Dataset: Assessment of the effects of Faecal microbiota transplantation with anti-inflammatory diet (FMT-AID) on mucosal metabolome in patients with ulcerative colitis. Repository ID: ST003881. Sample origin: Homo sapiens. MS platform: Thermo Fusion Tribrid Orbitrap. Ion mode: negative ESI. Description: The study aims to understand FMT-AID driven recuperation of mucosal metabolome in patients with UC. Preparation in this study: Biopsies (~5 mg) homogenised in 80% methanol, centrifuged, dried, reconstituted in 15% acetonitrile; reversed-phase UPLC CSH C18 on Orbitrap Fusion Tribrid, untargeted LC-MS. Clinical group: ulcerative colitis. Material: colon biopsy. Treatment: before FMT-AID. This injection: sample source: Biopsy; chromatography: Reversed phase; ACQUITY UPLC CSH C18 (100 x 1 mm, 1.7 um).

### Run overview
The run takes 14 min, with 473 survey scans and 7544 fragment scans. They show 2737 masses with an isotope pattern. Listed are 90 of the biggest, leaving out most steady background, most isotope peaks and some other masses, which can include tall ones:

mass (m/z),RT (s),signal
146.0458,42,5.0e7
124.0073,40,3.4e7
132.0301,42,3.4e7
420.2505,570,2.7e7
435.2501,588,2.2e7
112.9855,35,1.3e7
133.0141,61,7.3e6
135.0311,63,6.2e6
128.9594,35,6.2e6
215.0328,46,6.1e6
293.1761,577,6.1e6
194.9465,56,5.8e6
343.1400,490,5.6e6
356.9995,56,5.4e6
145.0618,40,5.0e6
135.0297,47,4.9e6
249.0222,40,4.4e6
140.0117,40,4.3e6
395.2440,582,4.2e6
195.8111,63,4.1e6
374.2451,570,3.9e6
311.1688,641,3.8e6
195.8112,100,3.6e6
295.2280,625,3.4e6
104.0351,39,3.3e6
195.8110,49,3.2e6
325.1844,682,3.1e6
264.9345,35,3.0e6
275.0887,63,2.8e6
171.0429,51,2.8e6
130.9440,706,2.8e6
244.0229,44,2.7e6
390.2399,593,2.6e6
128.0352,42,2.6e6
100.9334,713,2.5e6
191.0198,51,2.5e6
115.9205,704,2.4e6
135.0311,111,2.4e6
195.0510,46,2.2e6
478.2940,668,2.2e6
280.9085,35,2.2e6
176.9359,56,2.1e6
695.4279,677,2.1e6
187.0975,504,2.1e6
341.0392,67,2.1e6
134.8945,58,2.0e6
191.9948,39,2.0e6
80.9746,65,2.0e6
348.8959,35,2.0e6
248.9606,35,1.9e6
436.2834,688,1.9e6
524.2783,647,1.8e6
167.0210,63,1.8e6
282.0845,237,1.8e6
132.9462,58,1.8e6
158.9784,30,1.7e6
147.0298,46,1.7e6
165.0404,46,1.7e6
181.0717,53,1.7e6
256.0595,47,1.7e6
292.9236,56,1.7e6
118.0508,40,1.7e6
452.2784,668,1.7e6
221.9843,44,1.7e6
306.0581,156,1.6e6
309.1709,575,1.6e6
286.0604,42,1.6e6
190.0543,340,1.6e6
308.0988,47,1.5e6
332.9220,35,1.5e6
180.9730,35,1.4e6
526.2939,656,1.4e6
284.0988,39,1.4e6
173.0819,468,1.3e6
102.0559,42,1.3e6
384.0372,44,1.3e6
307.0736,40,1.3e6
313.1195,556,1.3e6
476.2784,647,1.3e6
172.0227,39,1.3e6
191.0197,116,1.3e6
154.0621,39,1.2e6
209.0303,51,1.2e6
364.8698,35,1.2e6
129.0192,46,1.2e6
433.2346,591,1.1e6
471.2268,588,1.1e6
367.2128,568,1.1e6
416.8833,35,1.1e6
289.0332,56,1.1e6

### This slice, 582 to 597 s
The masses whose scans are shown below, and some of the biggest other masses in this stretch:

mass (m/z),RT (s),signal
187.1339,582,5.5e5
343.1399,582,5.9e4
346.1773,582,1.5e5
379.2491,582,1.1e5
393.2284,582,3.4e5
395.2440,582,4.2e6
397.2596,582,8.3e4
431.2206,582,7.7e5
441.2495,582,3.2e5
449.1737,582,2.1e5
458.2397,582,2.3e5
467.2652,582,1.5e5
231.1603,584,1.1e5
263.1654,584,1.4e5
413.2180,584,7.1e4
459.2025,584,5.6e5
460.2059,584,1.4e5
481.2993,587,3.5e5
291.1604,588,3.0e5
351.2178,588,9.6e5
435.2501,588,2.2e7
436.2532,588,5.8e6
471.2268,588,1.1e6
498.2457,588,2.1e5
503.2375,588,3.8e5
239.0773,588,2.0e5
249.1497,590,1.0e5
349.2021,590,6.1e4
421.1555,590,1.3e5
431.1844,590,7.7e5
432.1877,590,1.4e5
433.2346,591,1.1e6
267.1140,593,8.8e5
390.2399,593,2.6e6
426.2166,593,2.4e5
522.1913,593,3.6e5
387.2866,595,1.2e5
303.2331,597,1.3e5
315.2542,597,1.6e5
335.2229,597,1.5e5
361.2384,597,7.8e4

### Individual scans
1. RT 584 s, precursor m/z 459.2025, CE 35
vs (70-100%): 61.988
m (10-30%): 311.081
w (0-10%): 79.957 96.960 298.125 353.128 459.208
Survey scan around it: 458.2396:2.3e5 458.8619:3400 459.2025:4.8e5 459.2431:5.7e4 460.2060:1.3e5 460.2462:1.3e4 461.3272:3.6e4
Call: Best ion formula, uncertain: C25H31O8-. A better scan would help confirm this. Much of the strong signal is not assigned to this ion.

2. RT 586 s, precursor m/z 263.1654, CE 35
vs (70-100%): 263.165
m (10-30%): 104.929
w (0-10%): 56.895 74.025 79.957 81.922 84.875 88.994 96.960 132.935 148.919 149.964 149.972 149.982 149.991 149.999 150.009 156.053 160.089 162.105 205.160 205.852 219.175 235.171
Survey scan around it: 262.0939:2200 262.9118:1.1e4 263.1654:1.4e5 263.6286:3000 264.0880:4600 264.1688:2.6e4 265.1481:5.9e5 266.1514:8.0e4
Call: Precursor loses CO to 235.171, CO2 to 219.175. The ion is C16H23O3-. May be an in-source fragment.

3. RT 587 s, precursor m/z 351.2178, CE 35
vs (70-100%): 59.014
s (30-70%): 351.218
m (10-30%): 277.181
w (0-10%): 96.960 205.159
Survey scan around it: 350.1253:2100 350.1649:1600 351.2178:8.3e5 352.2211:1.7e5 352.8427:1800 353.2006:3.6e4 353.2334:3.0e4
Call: The ion is C20H31O5-. (p = 1.00)

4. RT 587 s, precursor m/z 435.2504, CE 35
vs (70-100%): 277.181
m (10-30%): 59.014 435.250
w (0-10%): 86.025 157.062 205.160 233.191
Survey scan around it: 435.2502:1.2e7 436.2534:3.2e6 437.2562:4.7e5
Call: Ion C23H35N2O6-, likely [M-H]- of C23H36N2O6; structure open. (p = 0.97). Class: Carboxylic acids and derivatives.
Chance of each structure for C23H36N2O6 [M-H]-: CC(C)(C)c1cc(CCC(=O)OCCNC(=O)C(=O)NCCO)cc(C(C)(C)C)c1O (in silico), p=0.22; other, p=0.78

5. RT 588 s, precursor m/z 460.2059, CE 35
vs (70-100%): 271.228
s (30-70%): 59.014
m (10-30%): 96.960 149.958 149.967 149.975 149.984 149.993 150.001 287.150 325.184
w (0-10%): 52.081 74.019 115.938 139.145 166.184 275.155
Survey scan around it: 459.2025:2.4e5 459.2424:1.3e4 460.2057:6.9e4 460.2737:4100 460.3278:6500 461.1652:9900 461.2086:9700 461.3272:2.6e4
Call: Best ion formula, uncertain: C25H31O8-. What was isolated is the M+1 isotope of that ion.

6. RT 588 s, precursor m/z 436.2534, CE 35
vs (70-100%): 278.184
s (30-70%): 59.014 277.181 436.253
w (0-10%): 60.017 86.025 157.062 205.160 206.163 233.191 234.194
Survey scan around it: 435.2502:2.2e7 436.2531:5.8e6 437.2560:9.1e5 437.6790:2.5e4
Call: Ion C23H35N2O6-, likely [M-H]- of C23H36N2O6; structure open. (p = 0.90) Class: Carboxylic acids and derivatives. What was isolated is the M+1 isotope of that ion.

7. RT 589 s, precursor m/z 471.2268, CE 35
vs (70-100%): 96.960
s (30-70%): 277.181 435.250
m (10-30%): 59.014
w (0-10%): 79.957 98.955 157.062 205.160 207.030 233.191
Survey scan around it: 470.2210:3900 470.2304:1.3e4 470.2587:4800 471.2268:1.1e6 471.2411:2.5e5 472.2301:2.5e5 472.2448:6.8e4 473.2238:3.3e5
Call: Comes out with scan 4, and the two masses fit one molecule, C23H36N2O6, as [M-H]- there and [M+Cl]- here. The ion is then C23H36ClN2O6-.
Chance of each structure for C23H36N2O6 [M+Cl]-: CC(C)(C)c1cc(CCC(=O)OCCNC(=O)C(=O)NCCO)cc(C(C)(C)C)c1O (in silico), p=0.21; other, p=0.79

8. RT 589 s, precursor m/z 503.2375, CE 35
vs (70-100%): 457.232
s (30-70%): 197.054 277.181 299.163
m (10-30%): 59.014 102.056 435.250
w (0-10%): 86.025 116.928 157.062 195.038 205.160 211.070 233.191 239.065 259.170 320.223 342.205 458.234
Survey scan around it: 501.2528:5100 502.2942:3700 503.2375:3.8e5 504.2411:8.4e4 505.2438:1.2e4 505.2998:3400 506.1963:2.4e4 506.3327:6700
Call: Appears at about the same time as scan 4, and together they fit one molecule, C23H36N2O6, as [M-H]- there and [M-H+HCOONa]- here. So this ion is probably C24H36N2NaO8-.

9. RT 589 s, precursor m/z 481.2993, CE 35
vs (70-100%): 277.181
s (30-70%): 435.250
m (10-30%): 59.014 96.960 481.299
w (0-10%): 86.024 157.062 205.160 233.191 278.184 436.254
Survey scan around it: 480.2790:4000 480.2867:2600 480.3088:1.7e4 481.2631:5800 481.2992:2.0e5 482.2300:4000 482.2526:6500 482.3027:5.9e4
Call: Ion C27H45O5S-, likely [M-H]- of C27H46O5S; structure open. (p = 0.93). Class: Steroids and steroid derivatives. A better scan would help confirm this.
Chance of each structure for C27H46O5S [M-H]-: larsucosterol, CC(CCCC(C)(C)O)C1CCC2C3CC=C4CC(OS(=O)(=O)O)CCC4(C)C3CCC12C, p=0.41; CC(C)CCCC(C)C1CCC2C3CC4OC45CC(OS(=O)(=O)O)CCC5(C)C3CCC12C, p=0.07; hydroxycholesterol 3-sulfate, CC(C)C(O)CCC(C)C1CCC2C3CC=C4CC(OS(=O)(=O)O)CCC4(C)C3CCC12C, p=0.04; hydroxycholesterol 24-sulfate, CC(C)C(CCC(C)C1CCC2C3CC=C4CC(O)CCC4(C)C3CCC12C)OS(=O)(=O)O, p=0.04; CC(C)CCCC(C)C1CCC2C3C(O)C=C4CC(OS(=O)(=O)O)CCC4(C)C3CCC12C, p=0.04; other, p=0.40

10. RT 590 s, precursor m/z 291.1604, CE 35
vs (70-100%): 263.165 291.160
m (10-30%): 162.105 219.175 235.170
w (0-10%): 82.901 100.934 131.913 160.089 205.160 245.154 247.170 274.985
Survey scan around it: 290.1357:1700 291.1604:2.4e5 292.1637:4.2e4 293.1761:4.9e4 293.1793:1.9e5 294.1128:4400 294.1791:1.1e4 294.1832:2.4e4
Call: The ion is C17H23O4-. (p = 1.00)

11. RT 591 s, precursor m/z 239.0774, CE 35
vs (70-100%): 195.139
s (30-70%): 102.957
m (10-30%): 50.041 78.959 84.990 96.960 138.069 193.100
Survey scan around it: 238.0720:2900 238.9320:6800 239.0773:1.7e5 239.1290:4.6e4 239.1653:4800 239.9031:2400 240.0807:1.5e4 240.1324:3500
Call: Best ion formula, uncertain: C8H15O8-. A better scan would help confirm this. Much of the strong signal is not assigned to this ion.

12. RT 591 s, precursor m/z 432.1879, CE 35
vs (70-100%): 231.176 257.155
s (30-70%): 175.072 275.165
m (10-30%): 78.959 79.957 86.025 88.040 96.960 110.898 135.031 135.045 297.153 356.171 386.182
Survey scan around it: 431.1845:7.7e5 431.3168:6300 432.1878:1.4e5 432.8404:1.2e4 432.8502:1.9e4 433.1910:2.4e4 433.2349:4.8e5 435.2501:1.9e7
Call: Precursor loses CH2O2 to 386.182.

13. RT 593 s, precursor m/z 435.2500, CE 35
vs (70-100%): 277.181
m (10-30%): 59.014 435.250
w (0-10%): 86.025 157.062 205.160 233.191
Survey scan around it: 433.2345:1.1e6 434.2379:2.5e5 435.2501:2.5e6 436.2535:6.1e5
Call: Ion C23H35N2O6-, likely [M-H]- of C23H36N2O6; structure open. (p = 0.97). Class: Carboxylic acids and derivatives.
Chance of each structure for C23H36N2O6 [M-H]-: CC(C)(C)c1cc(CCC(=O)OCCNC(=O)C(=O)NCCO)cc(C(C)(C)C)c1O (in silico), p=0.22; other, p=0.78

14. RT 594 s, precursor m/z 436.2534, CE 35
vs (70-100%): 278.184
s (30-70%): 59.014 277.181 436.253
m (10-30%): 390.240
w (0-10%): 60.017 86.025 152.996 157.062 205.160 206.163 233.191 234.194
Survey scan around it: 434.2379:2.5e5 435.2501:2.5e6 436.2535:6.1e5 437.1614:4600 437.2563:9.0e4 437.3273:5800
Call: Ion C23H35N2O6-, likely [M-H]- of C23H36N2O6; structure open. (p = 0.90) Class: Carboxylic acids and derivatives. What was isolated is the M+1 isotope of that ion.

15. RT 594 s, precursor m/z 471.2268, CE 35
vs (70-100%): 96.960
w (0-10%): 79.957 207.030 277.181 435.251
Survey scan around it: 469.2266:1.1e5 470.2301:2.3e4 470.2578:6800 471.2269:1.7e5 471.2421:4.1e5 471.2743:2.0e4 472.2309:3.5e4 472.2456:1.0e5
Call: Elutes with scan 4, and the two masses fit one molecule, C23H36N2O6, as [M-H]- there and [M+Cl]- here. The ion is then C23H36ClN2O6-.

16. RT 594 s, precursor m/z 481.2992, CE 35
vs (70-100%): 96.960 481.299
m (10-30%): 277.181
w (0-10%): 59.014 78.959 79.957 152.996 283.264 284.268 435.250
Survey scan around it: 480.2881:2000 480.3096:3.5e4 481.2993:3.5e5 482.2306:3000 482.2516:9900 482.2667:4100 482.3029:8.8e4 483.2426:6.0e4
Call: Ion C27H45O5S-, likely [M-H]- of C27H46O5S; structure open. (p = 0.98). Class: Steroids and steroid derivatives.
Chance of each structure for C27H46O5S [M-H]-: larsucosterol, CC(CCCC(C)(C)O)C1CCC2C3CC=C4CC(OS(=O)(=O)O)CCC4(C)C3CCC12C, p=0.45; CC(C)CCCC(C)C1CCC2C3CC4OC45CC(OS(=O)(=O)O)CCC5(C)C3CCC12C, p=0.07; hydroxycholesterol 3-sulfate, CC(C)C(O)CCC(C)C1CCC2C3CC=C4CC(OS(=O)(=O)O)CCC4(C)C3CCC12C, p=0.05; hydroxycholesterol 24-sulfate, CC(C)C(CCC(C)C1CCC2C3CC=C4CC(O)CCC4(C)C3CCC12C)OS(=O)(=O)O, p=0.04; CC(C)CCCC(C)C1CCC2C3C(O)C=C4CC(OS(=O)(=O)O)CCC4(C)C3CCC12C, p=0.04; other, p=0.35

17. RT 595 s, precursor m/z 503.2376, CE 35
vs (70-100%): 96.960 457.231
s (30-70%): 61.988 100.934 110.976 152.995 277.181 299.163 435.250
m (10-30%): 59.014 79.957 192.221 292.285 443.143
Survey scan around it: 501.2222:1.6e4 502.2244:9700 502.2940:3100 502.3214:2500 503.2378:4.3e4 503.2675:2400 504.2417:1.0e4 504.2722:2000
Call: Comes out with scan 4, and together they fit one molecule, C23H36N2O6, as [M-H]- there and [M-H+HCOONa]- here. That would make the ion C24H36N2NaO8-.

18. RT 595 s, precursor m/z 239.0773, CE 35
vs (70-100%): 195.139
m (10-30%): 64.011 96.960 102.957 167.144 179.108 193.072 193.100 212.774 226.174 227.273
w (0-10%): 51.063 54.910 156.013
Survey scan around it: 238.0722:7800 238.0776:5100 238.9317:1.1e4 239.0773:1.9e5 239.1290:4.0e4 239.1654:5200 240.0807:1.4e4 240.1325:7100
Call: Precursor loses CH2O2 to 193.072. The ion is C8H15O8-. Much of the strong signal is not assigned to this ion.

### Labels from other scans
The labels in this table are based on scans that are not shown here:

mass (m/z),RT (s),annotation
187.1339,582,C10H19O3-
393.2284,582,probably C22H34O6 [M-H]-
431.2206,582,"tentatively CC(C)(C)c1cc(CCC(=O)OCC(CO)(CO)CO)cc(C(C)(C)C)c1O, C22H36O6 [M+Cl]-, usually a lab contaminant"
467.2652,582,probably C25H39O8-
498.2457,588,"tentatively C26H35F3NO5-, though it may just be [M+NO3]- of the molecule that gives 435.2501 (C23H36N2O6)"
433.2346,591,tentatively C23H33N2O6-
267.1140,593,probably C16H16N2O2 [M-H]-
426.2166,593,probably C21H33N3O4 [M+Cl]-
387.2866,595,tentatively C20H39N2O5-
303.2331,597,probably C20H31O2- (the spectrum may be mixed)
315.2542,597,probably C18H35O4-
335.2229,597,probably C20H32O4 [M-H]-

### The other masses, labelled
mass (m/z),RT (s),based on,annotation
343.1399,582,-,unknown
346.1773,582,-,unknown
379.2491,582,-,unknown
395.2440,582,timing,"probably [M-H]- of the molecule that gives 431.2206 (C22H36O6), usually a lab contaminant"
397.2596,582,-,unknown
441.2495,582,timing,"probably [M+HCOO]- of the molecule that gives 431.2206 (C22H36O6), usually a lab contaminant"
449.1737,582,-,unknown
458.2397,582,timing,"probably [M+NO3]- of the molecule that gives 431.2206 (C22H36O6), usually a lab contaminant"
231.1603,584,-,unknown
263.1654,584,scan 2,probably C16H23O3-
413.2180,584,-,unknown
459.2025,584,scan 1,tentatively C25H31O8- (the spectrum may be mixed)
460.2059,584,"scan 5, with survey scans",probably an isotope peak of 459.2025
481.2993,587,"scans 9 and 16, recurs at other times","probably C27H46O5S [M-H]- (perhaps background, or a peak's tail)"
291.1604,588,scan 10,C17H23O4-
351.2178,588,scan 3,C20H31O5-
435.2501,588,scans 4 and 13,probably C23H36N2O6 [M-H]-
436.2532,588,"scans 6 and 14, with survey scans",probably an isotope peak of 435.2501
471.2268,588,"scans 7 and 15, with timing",probably [M+Cl]- of the molecule that gives 435.2501 (C23H36N2O6)
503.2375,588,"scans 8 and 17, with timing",probably [M-H+HCOONa]- of the molecule that gives 435.2501 (C23H36N2O6)
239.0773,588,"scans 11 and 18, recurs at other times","tentatively C8H15O8- (the spectrum may be mixed) (perhaps background, or a peak's tail)"
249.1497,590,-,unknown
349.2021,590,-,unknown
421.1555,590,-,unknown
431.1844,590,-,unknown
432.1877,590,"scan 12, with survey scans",probably an isotope peak of 431.1844
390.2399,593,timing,probably [M-H]- of the molecule that gives 426.2166 (C21H33N3O4)
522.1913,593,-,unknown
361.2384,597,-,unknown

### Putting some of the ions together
- At 582 s, 4 masses probably come from one molecule, tentatively CC(C)(C)c1cc(CCC(=O)OCC(CO)(CO)CO)cc(C(C)(C)C)c1O (C22H36O6), usually a lab contaminant: 431.2206 [M+Cl]-, 395.2440 [M-H]-, 441.2495 [M+HCOO]- and 458.2397 [M+NO3]-.
- At 588 s, 3 masses probably come from one molecule, C23H36N2O6: 435.2501 [M-H]-, 471.2268 [M+Cl]- and 503.2375 [M-H+HCOONa]-.
- At 593 s, 2 masses probably come from one molecule, C21H33N3O4: 426.2166 [M+Cl]- and 390.2399 [M-H]-.